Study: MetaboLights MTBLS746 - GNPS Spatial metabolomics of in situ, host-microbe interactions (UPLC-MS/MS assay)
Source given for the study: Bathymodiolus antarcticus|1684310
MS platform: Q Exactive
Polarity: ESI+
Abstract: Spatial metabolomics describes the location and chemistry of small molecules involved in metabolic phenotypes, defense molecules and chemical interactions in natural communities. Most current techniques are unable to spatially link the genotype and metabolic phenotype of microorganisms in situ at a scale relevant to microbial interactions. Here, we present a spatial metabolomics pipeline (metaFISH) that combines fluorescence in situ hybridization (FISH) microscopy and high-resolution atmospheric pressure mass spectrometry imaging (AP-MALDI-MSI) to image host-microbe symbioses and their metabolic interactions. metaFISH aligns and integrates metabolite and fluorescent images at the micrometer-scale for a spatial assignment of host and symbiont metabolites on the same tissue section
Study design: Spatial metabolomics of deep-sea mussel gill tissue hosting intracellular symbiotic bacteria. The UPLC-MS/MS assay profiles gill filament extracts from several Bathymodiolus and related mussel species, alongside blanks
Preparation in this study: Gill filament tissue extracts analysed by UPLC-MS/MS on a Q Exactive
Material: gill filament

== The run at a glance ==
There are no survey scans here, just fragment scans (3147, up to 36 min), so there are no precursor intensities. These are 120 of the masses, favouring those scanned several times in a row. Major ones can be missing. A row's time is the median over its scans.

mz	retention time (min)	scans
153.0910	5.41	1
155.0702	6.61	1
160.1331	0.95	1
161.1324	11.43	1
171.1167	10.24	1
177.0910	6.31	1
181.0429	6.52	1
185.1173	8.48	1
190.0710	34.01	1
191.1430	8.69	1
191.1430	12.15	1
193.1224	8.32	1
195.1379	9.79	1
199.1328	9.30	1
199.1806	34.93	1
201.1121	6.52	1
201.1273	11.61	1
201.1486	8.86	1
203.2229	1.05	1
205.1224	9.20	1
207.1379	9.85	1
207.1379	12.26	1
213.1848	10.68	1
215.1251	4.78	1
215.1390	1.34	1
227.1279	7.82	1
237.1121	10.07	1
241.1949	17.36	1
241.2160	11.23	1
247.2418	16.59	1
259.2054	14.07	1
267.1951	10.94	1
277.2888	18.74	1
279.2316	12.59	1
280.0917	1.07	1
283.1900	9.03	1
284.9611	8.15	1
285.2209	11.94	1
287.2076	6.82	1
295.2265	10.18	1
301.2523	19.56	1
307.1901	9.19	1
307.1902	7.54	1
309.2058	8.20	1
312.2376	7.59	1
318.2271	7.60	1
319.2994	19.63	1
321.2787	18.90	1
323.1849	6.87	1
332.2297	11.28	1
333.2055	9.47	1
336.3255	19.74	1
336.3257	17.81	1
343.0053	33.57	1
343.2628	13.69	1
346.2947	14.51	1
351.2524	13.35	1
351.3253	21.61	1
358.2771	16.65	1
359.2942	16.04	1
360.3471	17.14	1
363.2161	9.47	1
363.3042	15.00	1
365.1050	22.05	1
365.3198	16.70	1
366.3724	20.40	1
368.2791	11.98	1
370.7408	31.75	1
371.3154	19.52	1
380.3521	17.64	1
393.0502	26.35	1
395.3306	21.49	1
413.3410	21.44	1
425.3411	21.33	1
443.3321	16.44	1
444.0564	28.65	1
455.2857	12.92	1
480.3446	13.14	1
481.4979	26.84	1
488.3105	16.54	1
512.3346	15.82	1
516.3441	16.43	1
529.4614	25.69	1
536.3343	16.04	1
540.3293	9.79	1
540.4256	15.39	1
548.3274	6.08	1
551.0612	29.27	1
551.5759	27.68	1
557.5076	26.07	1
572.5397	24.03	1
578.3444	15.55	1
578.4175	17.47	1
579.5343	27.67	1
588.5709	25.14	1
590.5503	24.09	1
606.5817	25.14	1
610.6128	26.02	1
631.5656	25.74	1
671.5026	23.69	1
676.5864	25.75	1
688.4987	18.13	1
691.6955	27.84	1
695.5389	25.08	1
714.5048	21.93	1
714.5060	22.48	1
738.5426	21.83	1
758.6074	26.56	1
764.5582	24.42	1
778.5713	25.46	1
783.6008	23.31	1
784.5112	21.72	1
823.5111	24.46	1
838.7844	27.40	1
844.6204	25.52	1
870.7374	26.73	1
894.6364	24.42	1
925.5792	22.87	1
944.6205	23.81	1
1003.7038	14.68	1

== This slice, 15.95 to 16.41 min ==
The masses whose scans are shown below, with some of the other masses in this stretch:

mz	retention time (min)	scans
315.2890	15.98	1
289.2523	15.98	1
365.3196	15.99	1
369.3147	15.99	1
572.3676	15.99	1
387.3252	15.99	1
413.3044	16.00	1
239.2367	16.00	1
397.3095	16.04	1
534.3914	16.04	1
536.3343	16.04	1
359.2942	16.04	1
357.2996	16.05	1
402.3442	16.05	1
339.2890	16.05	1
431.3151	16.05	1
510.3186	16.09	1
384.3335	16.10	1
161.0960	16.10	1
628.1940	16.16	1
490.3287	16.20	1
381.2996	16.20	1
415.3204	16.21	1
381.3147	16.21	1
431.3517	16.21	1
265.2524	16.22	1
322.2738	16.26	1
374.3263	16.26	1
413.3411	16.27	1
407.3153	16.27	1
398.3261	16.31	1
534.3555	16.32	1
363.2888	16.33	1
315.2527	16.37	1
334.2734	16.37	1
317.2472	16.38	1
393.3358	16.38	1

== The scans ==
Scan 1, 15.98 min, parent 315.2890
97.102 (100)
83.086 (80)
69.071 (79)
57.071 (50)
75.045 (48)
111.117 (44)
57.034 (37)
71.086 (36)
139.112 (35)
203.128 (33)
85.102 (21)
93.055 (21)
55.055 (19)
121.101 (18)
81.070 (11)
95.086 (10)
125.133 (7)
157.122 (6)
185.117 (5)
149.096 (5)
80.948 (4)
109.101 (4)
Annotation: Likely the lipid MG O-16:1 (C19H38O3, [M+H]+). Confidence 0.71.
Fragment ions:
m/z 157.122 C9H17O2+
m/z 139.112 C9H15O+
m/z 125.133 C9H17+
m/z 111.117 C8H15+
m/z 97.102 C7H13+
m/z 95.086 C7H11+
m/z 93.055 C3H9O3+
m/z 85.102 C6H13+
m/z 83.086 C6H11+
m/z 81.070 C6H9+
m/z 75.045 C3H7O2+
m/z 71.086 C5H11+
m/z 69.071 C5H9+
m/z 57.071 C4H9+
m/z 57.034 C3H5O+
m/z 55.055 C4H7+

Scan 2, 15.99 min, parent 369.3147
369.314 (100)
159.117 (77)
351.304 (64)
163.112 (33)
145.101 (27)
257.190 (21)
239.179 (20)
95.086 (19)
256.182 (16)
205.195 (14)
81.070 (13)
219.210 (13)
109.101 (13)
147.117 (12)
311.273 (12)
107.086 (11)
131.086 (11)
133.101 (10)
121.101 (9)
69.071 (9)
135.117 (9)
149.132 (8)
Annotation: The ion is C26H41O+. Confidence 1.00.
Fragment ions:
m/z 369.314 C26H41O+ precursor
m/z 239.179 C18H23+
m/z 219.210 C16H27+
m/z 205.195 C15H25+
m/z 163.112 C11H15O+
m/z 159.117 C12H15+
m/z 149.132 C11H17+
m/z 147.117 C11H15+
m/z 145.101 C11H13+
m/z 135.117 C10H15+
m/z 133.101 C10H13+
m/z 131.086 C10H11+
m/z 109.101 C8H13+
m/z 107.086 C8H11+
m/z 95.086 C7H11+
m/z 81.070 C6H9+
m/z 69.071 C5H9+

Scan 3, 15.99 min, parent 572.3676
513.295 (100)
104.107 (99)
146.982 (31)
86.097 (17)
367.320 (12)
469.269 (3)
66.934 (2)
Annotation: The ion is C28H56NNaO7P+. Confidence 0.99.
Fragment ions:
m/z 367.320 C21H44NaO3+
m/z 146.982 C2H5NaO4P+
m/z 104.107 C5H14NO+
m/z 86.097 C5H12N+

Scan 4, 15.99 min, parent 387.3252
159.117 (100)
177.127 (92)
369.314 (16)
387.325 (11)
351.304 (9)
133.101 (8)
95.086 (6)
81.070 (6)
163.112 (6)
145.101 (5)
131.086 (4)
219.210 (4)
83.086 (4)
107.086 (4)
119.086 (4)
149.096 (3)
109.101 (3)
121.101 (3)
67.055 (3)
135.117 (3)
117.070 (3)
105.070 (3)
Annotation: The ion is C26H43O2+. Confidence 0.98.
Fragment ions:
m/z 387.325 C26H43O2+ precursor
m/z 219.210 C16H27+
m/z 177.127 C12H17O+
m/z 163.112 C11H15O+
m/z 159.117 C12H15+
m/z 145.101 C11H13+
m/z 133.101 C10H13+
m/z 131.086 C10H11+
m/z 95.086 C7H11+
m/z 81.070 C6H9+

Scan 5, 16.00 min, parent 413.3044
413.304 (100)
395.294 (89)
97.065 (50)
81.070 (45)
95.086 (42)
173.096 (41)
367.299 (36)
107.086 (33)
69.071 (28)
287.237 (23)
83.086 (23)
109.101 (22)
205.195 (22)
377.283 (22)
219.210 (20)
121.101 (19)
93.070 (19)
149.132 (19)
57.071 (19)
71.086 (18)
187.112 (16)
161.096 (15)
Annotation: The ion is C27H41O3+. Confidence 0.99.
Fragment ions:
m/z 413.304 C27H41O3+ precursor
m/z 287.237 C20H31O+
m/z 205.195 C15H25+
m/z 187.112 C13H15O+
m/z 173.096 C12H13O+
m/z 161.096 C11H13O+
m/z 149.132 C11H17+
m/z 109.101 C8H13+
m/z 107.086 C8H11+
m/z 97.065 C6H9O+
m/z 95.086 C7H11+
m/z 93.070 C7H9+
m/z 83.086 C6H11+
m/z 81.070 C6H9+
m/z 71.086 C5H11+
m/z 69.071 C5H9+
m/z 57.071 C4H9+

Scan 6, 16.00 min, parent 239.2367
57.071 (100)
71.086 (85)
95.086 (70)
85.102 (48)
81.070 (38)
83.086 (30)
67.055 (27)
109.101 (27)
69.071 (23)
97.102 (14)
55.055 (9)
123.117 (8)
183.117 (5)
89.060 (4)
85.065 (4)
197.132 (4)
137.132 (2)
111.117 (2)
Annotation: The ion is C16H31O+. Confidence 1.00. Likely class: Fatty Acyls.
Fragment ions:
m/z 123.117 C9H15+
m/z 109.101 C8H13+
m/z 97.102 C7H13+
m/z 95.086 C7H11+
m/z 85.102 C6H13+
m/z 83.086 C6H11+
m/z 81.070 C6H9+
m/z 71.086 C5H11+
m/z 69.071 C5H9+
m/z 67.055 C5H7+
m/z 57.071 C4H9+
m/z 55.055 C4H7+

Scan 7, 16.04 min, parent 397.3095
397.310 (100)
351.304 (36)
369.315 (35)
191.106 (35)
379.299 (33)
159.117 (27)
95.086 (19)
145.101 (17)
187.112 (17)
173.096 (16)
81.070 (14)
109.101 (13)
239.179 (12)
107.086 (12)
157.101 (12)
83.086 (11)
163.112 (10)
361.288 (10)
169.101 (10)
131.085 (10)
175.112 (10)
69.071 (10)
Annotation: The ion is C27H41O2+. Confidence 1.00.
Fragment ions:
m/z 397.310 C27H41O2+ precursor
m/z 239.179 C18H23+
m/z 191.106 C12H15O2+
m/z 187.112 C13H15O+
m/z 175.112 C12H15O+
m/z 173.096 C12H13O+
m/z 169.101 C13H13+
m/z 163.112 C11H15O+
m/z 159.117 C12H15+
m/z 157.101 C12H13+
m/z 145.101 C11H13+
m/z 131.085 C10H11+
m/z 109.101 C8H13+
m/z 107.086 C8H11+
m/z 95.086 C7H11+
m/z 83.086 C6H11+
m/z 81.070 C6H9+
m/z 69.071 C5H9+

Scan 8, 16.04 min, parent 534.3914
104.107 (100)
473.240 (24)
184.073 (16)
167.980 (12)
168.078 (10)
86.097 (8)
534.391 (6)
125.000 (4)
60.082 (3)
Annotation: The ion is C28H57NO6P+. Confidence 0.99.
Fragment ions:
m/z 534.391 C28H57NO6P+ precursor
m/z 184.073 C5H15NO4P+
m/z 168.078 C5H15NO3P+
m/z 104.107 C5H14NO+
m/z 86.097 C5H12N+

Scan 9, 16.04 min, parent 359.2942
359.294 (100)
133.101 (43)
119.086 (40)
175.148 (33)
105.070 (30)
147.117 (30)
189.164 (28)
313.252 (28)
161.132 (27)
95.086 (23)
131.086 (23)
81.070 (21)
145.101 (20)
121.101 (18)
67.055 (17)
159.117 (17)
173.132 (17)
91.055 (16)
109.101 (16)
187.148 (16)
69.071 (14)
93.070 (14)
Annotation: The ion is best explained as C24H39O2+.
Fragment ions:
m/z 359.294 C24H39O2+ precursor
m/z 189.164 C14H21+
m/z 187.148 C14H19+
m/z 175.148 C13H19+
m/z 173.132 C13H17+
m/z 161.132 C12H17+
m/z 159.117 C12H15+
m/z 147.117 C11H15+
m/z 145.101 C11H13+
m/z 133.101 C10H13+
m/z 131.086 C10H11+
m/z 119.086 C9H11+
m/z 109.101 C8H13+
m/z 105.070 C8H9+
m/z 95.086 C7H11+
m/z 93.070 C7H9+
m/z 91.055 C7H7+
m/z 81.070 C6H9+
m/z 69.071 C5H9+
m/z 67.055 C5H7+

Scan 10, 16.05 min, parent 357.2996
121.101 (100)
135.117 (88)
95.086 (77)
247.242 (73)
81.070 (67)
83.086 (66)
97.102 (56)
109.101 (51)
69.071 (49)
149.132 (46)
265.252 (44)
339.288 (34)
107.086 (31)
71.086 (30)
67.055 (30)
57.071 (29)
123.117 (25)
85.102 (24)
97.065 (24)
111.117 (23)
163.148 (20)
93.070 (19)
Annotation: [M+H]+ of MG 18:1, C21H40O4. Confidence 0.97.
Fragment ions:
m/z 247.242 C18H31+
m/z 163.148 C12H19+
m/z 149.132 C11H17+
m/z 135.117 C10H15+
m/z 123.117 C9H15+
m/z 111.117 C8H15+
m/z 109.101 C8H13+
m/z 107.086 C8H11+
m/z 97.102 C7H13+
m/z 97.065 C6H9O+
m/z 95.086 C7H11+
m/z 93.070 C7H9+
m/z 85.102 C6H13+
m/z 83.086 C6H11+
m/z 81.070 C6H9+
m/z 71.086 C5H11+
m/z 69.071 C5H9+
m/z 67.055 C5H7+
m/z 57.071 C4H9+

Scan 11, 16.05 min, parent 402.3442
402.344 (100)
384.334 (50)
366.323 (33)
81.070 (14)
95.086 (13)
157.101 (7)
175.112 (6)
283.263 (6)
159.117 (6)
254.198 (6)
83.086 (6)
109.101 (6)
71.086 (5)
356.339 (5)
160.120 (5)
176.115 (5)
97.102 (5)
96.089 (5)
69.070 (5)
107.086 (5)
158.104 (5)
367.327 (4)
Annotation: Neutral losses: 2 H2O to 366.323, CH2O2 to 356.339. Small ions: 159.117 C12H15+, 157.101 C12H13+, 109.101 C8H13+, 107.086 C8H11+, 97.102 C7H13+, 95.086 C7H11+, 83.086 C6H11+, 81.070 C6H9+, 71.086 C5H11+, 69.070 C5H9+.

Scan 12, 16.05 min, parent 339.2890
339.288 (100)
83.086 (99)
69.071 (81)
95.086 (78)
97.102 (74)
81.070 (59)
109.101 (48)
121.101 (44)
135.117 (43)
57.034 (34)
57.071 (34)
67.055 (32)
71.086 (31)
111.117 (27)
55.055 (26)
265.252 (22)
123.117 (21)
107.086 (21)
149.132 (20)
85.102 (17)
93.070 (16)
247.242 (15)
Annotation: Comes out with scan 10, and the two masses fit one molecule, C21H40O4, as [M+H]+ there and [M+H-H2O]+ here. The ion is then C21H39O3+.
Fragment ions:
m/z 339.288 C21H39O3+ precursor
m/z 247.242 C18H31+ (C3H8O3 lost)
m/z 149.132 C11H17+
m/z 135.117 C10H15+
m/z 123.117 C9H15+
m/z 111.117 C8H15+
m/z 109.101 C8H13+
m/z 107.086 C8H11+
m/z 97.102 C7H13+
m/z 95.086 C7H11+
m/z 93.070 C7H9+
m/z 85.102 C6H13+
m/z 83.086 C6H11+
m/z 81.070 C6H9+
m/z 71.086 C5H11+
m/z 69.071 C5H9+
m/z 67.055 C5H7+
m/z 57.071 C4H9+
m/z 57.034 C3H5O+
m/z 55.055 C4H7+

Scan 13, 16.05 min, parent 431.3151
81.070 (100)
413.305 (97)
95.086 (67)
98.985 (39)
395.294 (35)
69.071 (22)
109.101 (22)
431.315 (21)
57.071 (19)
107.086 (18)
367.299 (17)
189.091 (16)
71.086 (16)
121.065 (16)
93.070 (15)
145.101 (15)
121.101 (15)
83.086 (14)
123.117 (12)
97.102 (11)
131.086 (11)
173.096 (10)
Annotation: The ion is C27H43O4+. Confidence 0.99.
Fragment ions:
m/z 431.315 C27H43O4+ precursor
m/z 189.091 C12H13O2+
m/z 173.096 C12H13O+
m/z 145.101 C11H13+
m/z 131.086 C10H11+
m/z 123.117 C9H15+
m/z 121.065 C8H9O+
m/z 109.101 C8H13+
m/z 107.086 C8H11+
m/z 97.102 C7H13+
m/z 95.086 C7H11+
m/z 93.070 C7H9+
m/z 83.086 C6H11+
m/z 81.070 C6H9+
m/z 71.086 C5H11+
m/z 69.071 C5H9+
m/z 57.071 C4H9+

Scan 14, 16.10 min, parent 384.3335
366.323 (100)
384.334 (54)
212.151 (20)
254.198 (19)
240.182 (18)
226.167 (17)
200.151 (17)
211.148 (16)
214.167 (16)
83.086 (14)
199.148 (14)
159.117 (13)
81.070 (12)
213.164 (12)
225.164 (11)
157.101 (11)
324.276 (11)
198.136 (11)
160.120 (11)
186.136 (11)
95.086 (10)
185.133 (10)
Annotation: Ion formula probably C27H43O+. The selected precursor is its M+1 isotope peak.

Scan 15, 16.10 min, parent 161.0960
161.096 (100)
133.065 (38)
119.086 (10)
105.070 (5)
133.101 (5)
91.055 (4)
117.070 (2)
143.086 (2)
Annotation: The ion is C11H13O+. Confidence 1.00.
Fragment ions:
m/z 161.096 C11H13O+ precursor
m/z 143.086 C11H11+ (H2O lost)
m/z 133.101 C10H13+ (CO lost)
m/z 133.065 C9H9O+ (C2H4 lost)
m/z 119.086 C9H11+ (C2H2O lost)
m/z 117.070 C9H9+ (C2H4O lost)
m/z 105.070 C8H9+ (C3H4O lost)
m/z 91.055 C7H7+ (C4H6O lost)

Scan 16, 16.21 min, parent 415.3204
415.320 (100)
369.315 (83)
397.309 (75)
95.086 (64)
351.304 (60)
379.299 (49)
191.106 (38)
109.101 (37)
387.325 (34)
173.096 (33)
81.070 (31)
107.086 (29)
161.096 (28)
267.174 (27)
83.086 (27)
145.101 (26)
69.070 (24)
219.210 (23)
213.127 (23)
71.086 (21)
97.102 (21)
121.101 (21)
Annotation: The ion is C27H43O3+. Confidence 1.00.
Fragment ions:
m/z 415.320 C27H43O3+ precursor
m/z 219.210 C16H27+
m/z 213.127 C15H17O+
m/z 191.106 C12H15O2+
m/z 173.096 C12H13O+
m/z 161.096 C11H13O+
m/z 145.101 C11H13+
m/z 109.101 C8H13+
m/z 107.086 C8H11+
m/z 97.102 C7H13+
m/z 95.086 C7H11+
m/z 83.086 C6H11+
m/z 81.070 C6H9+
m/z 71.086 C5H11+
m/z 69.070 C5H9+

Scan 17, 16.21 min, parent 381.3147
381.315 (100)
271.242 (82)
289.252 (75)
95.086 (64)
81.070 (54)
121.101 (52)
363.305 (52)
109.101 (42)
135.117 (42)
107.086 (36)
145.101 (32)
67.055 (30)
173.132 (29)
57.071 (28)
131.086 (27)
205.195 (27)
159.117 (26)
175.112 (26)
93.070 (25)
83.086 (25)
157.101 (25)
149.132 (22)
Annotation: The ion is C27H41O+. Confidence 0.93.
Fragment ions:
m/z 381.315 C27H41O+ precursor
m/z 363.305 C27H39+ (H2O lost)
m/z 205.195 C15H25+
m/z 175.112 C12H15O+
m/z 173.132 C13H17+
m/z 159.117 C12H15+
m/z 157.101 C12H13+
m/z 149.132 C11H17+
m/z 145.101 C11H13+
m/z 135.117 C10H15+
m/z 131.086 C10H11+
m/z 109.101 C8H13+
m/z 107.086 C8H11+
m/z 95.086 C7H11+
m/z 93.070 C7H9+
m/z 83.086 C6H11+
m/z 81.070 C6H9+
m/z 67.055 C5H7+
m/z 57.071 C4H9+

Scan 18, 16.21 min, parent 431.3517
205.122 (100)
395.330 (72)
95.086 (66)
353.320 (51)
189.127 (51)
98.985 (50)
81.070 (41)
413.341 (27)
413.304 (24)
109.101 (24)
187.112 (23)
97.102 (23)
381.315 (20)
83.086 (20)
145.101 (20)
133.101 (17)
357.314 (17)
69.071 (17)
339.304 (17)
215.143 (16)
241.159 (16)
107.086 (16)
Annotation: The ion is C28H47O3+. Confidence 0.97.
Ranked candidates for C28H46O3 [M+H]+:
4alpha-carboxy-5alpha-cholest-8-ene-3beta-ol, CC(C)CCCC(C)C1CCC2C3=C(CCC21C)C1(C)CCC(O)C(C(=O)O)C1CC3: 0.06
CC(C)CCCC(C)C1CCC2C3CC=C4CC(O)CCC4(CC(=O)O)C3CCC12C: 0.05
not listed: 0.89
Fragment ions:
m/z 215.143 C15H19O+
m/z 205.122 C13H17O2+
m/z 189.127 C13H17O+
m/z 187.112 C13H15O+
m/z 145.101 C11H13+
m/z 133.101 C10H13+
m/z 109.101 C8H13+
m/z 107.086 C8H11+
m/z 97.102 C7H13+
m/z 95.086 C7H11+
m/z 83.086 C6H11+
m/z 81.070 C6H9+
m/z 69.071 C5H9+

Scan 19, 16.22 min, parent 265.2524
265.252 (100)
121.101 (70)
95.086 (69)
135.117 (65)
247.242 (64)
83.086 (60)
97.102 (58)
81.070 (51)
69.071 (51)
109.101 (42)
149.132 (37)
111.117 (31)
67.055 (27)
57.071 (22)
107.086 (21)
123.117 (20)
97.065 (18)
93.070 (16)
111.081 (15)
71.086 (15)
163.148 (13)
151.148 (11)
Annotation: The ion is C18H33O+. Confidence 1.00. Likely class: Fatty Acyls.
Fragment ions:
m/z 265.252 C18H33O+ precursor
m/z 247.242 C18H31+ (H2O lost)
m/z 163.148 C12H19+
m/z 151.148 C11H19+
m/z 149.132 C11H17+
m/z 135.117 C10H15+
m/z 123.117 C9H15+
m/z 111.117 C8H15+
m/z 111.081 C7H11O+
m/z 109.101 C8H13+
m/z 107.086 C8H11+
m/z 97.102 C7H13+
m/z 97.065 C6H9O+
m/z 95.086 C7H11+
m/z 93.070 C7H9+
m/z 83.086 C6H11+
m/z 81.070 C6H9+
m/z 71.086 C5H11+
m/z 69.071 C5H9+
m/z 67.055 C5H7+
m/z 57.071 C4H9+

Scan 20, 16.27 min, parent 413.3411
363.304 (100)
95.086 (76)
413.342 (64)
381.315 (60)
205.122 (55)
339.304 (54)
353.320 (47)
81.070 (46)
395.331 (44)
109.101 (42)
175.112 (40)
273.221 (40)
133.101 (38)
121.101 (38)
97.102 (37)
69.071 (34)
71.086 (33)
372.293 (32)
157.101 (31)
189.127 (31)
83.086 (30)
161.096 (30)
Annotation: The ion is C28H45O2+. Confidence 0.99.
Fragment ions:
m/z 413.342 C28H45O2+ precursor
m/z 395.331 C28H43O+ (H2O lost)
m/z 273.221 C19H29O+
m/z 205.122 C13H17O2+
m/z 189.127 C13H17O+
m/z 175.112 C12H15O+
m/z 161.096 C11H13O+
m/z 157.101 C12H13+
m/z 133.101 C10H13+
m/z 109.101 C8H13+
m/z 97.102 C7H13+
m/z 95.086 C7H11+
m/z 83.086 C6H11+
m/z 81.070 C6H9+
m/z 71.086 C5H11+
m/z 69.071 C5H9+

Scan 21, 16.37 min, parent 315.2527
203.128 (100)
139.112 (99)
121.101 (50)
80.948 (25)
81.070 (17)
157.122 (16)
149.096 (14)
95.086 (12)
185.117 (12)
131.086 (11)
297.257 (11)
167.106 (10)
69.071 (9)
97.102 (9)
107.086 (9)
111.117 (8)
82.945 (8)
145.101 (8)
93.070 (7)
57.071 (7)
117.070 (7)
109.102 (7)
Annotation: Likely formula C18H34O4 ([M+H]+, ion C18H35O4+). Confidence 0.96.
Ranked candidates for C18H34O4 [M+H]+:
Dibutyl sebacate, CCCCOC(=O)CCCCCCCCC(=O)OCCCC: 0.27
bis(2-methylpropyl) decanedioate, CC(C)COC(=O)CCCCCCCCC(=O)OCC(C)C: 0.06
1-O-butyl 10-O-(2-methylpropyl) decanedioate, CCCCOC(=O)CCCCCCCCC(=O)OCC(C)C: 0.03
not listed: 0.64
Fragment ions:
m/z 203.128 C10H19O4+
m/z 185.117 C10H17O3+
m/z 167.106 C10H15O2+
m/z 157.122 C9H17O2+
m/z 149.096 C10H13O+
m/z 145.101 C11H13+
m/z 139.112 C9H15O+
m/z 131.086 C10H11+
m/z 117.070 C9H9+
m/z 111.117 C8H15+
m/z 109.102 C8H13+
m/z 107.086 C8H11+
m/z 97.102 C7H13+
m/z 95.086 C7H11+
m/z 93.070 C7H9+
m/z 81.070 C6H9+
m/z 69.071 C5H9+
m/z 57.071 C4H9+

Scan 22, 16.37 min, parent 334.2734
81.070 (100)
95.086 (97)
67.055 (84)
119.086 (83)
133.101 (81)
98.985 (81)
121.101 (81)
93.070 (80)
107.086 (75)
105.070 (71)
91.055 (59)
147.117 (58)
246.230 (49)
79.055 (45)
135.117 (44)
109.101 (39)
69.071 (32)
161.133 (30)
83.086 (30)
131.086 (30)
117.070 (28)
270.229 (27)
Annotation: The ion is C21H36NO2+. Confidence 1.00.
Fragment ions:
m/z 161.133 C12H17+
m/z 147.117 C11H15+
m/z 135.117 C10H15+
m/z 133.101 C10H13+
m/z 131.086 C10H11+
m/z 119.086 C9H11+
m/z 117.070 C9H9+
m/z 109.101 C8H13+
m/z 107.086 C8H11+
m/z 105.070 C8H9+
m/z 95.086 C7H11+
m/z 93.070 C7H9+
m/z 91.055 C7H7+
m/z 83.086 C6H11+
m/z 81.070 C6H9+
m/z 79.055 C6H7+
m/z 69.071 C5H9+
m/z 67.055 C5H7+

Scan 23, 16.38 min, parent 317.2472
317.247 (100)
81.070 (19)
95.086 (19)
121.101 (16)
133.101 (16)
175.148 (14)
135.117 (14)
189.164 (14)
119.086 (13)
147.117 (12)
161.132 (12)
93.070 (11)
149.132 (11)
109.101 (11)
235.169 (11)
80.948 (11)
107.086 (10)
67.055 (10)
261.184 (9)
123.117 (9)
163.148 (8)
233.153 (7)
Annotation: The ion is C21H33O2+. Confidence 1.00.
Fragment ions:
m/z 317.247 C21H33O2+ precursor
m/z 235.169 C15H23O2+ (C6H10 lost)
m/z 233.153 C15H21O2+ (C6H12 lost)
m/z 189.164 C14H21+
m/z 175.148 C13H19+
m/z 163.148 C12H19+
m/z 161.132 C12H17+
m/z 149.132 C11H17+
m/z 147.117 C11H15+
m/z 135.117 C10H15+
m/z 133.101 C10H13+
m/z 123.117 C9H15+
m/z 119.086 C9H11+
m/z 109.101 C8H13+
m/z 107.086 C8H11+
m/z 95.086 C7H11+
m/z 93.070 C7H9+
m/z 81.070 C6H9+
m/z 67.055 C5H7+

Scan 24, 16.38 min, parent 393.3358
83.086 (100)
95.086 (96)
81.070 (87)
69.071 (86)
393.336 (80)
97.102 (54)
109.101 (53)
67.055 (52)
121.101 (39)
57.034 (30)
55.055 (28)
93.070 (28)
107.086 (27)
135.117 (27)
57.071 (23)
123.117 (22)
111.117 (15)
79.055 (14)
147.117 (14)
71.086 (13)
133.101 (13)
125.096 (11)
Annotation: The ion is C25H45O3+. Confidence 1.00.
Fragment ions:
m/z 393.336 C25H45O3+ precursor
m/z 147.117 C11H15+
m/z 135.117 C10H15+
m/z 133.101 C10H13+
m/z 125.096 C8H13O+
m/z 123.117 C9H15+
m/z 111.117 C8H15+
m/z 109.101 C8H13+
m/z 107.086 C8H11+
m/z 97.102 C7H13+
m/z 95.086 C7H11+
m/z 93.070 C7H9+
m/z 83.086 C6H11+
m/z 81.070 C6H9+
m/z 79.055 C6H7+
m/z 71.086 C5H11+
m/z 69.071 C5H9+
m/z 67.055 C5H7+
m/z 57.071 C4H9+
m/z 57.034 C3H5O+
m/z 55.055 C4H7+

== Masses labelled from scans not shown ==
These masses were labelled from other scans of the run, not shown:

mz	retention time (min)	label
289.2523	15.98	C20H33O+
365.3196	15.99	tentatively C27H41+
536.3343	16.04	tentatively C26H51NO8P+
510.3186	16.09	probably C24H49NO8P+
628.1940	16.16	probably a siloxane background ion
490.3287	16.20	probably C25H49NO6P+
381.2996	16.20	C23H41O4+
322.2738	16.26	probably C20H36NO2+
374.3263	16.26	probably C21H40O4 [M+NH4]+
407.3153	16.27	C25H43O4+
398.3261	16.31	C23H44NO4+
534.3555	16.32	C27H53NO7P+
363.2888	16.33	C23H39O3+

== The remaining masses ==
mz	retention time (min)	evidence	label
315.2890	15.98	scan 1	likely MG O-16:1, C19H38O3 [M+H]+
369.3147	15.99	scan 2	C26H41O+
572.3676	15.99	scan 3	C28H56NNaO7P+
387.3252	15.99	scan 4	C26H43O2+
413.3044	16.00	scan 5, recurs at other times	C27H41O3+ (perhaps background, or a peak's tail)
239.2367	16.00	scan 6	C16H31O+
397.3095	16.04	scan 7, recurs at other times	C27H41O2+ (perhaps background, or a peak's tail)
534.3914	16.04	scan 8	C28H57NO6P+
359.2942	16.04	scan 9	C24H39O2+
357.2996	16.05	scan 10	MG 18:1, C21H40O4 [M+H]+
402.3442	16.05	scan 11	unlabelled
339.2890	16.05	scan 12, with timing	probably [M+H-H2O]+ of the molecule that gives 357.2996 (MG 18:1)
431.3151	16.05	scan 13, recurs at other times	C27H43O4+ (perhaps background, or a peak's tail)
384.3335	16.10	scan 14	perhaps an isotope peak of C27H43O+
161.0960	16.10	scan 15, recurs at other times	C11H13O+ (perhaps background, or a peak's tail)
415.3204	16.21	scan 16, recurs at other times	C27H43O3+ (perhaps background, or a peak's tail)
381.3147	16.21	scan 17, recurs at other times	C27H41O+ (perhaps background, or a peak's tail)
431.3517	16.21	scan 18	C28H47O3+
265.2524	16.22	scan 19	C18H33O+
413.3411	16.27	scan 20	C28H45O2+
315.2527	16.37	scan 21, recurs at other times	probably C18H34O4 [M+H]+ (perhaps background, or a peak's tail)
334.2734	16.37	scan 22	C21H36NO2+
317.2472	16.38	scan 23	C21H33O2+
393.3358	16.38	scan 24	C25H45O3+

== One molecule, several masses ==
- At 16.05 min, 2 masses probably come from one molecule, MG 18:1 (C21H40O4): 357.2996 [M+H]+ and 339.2890 [M+H-H2O]+.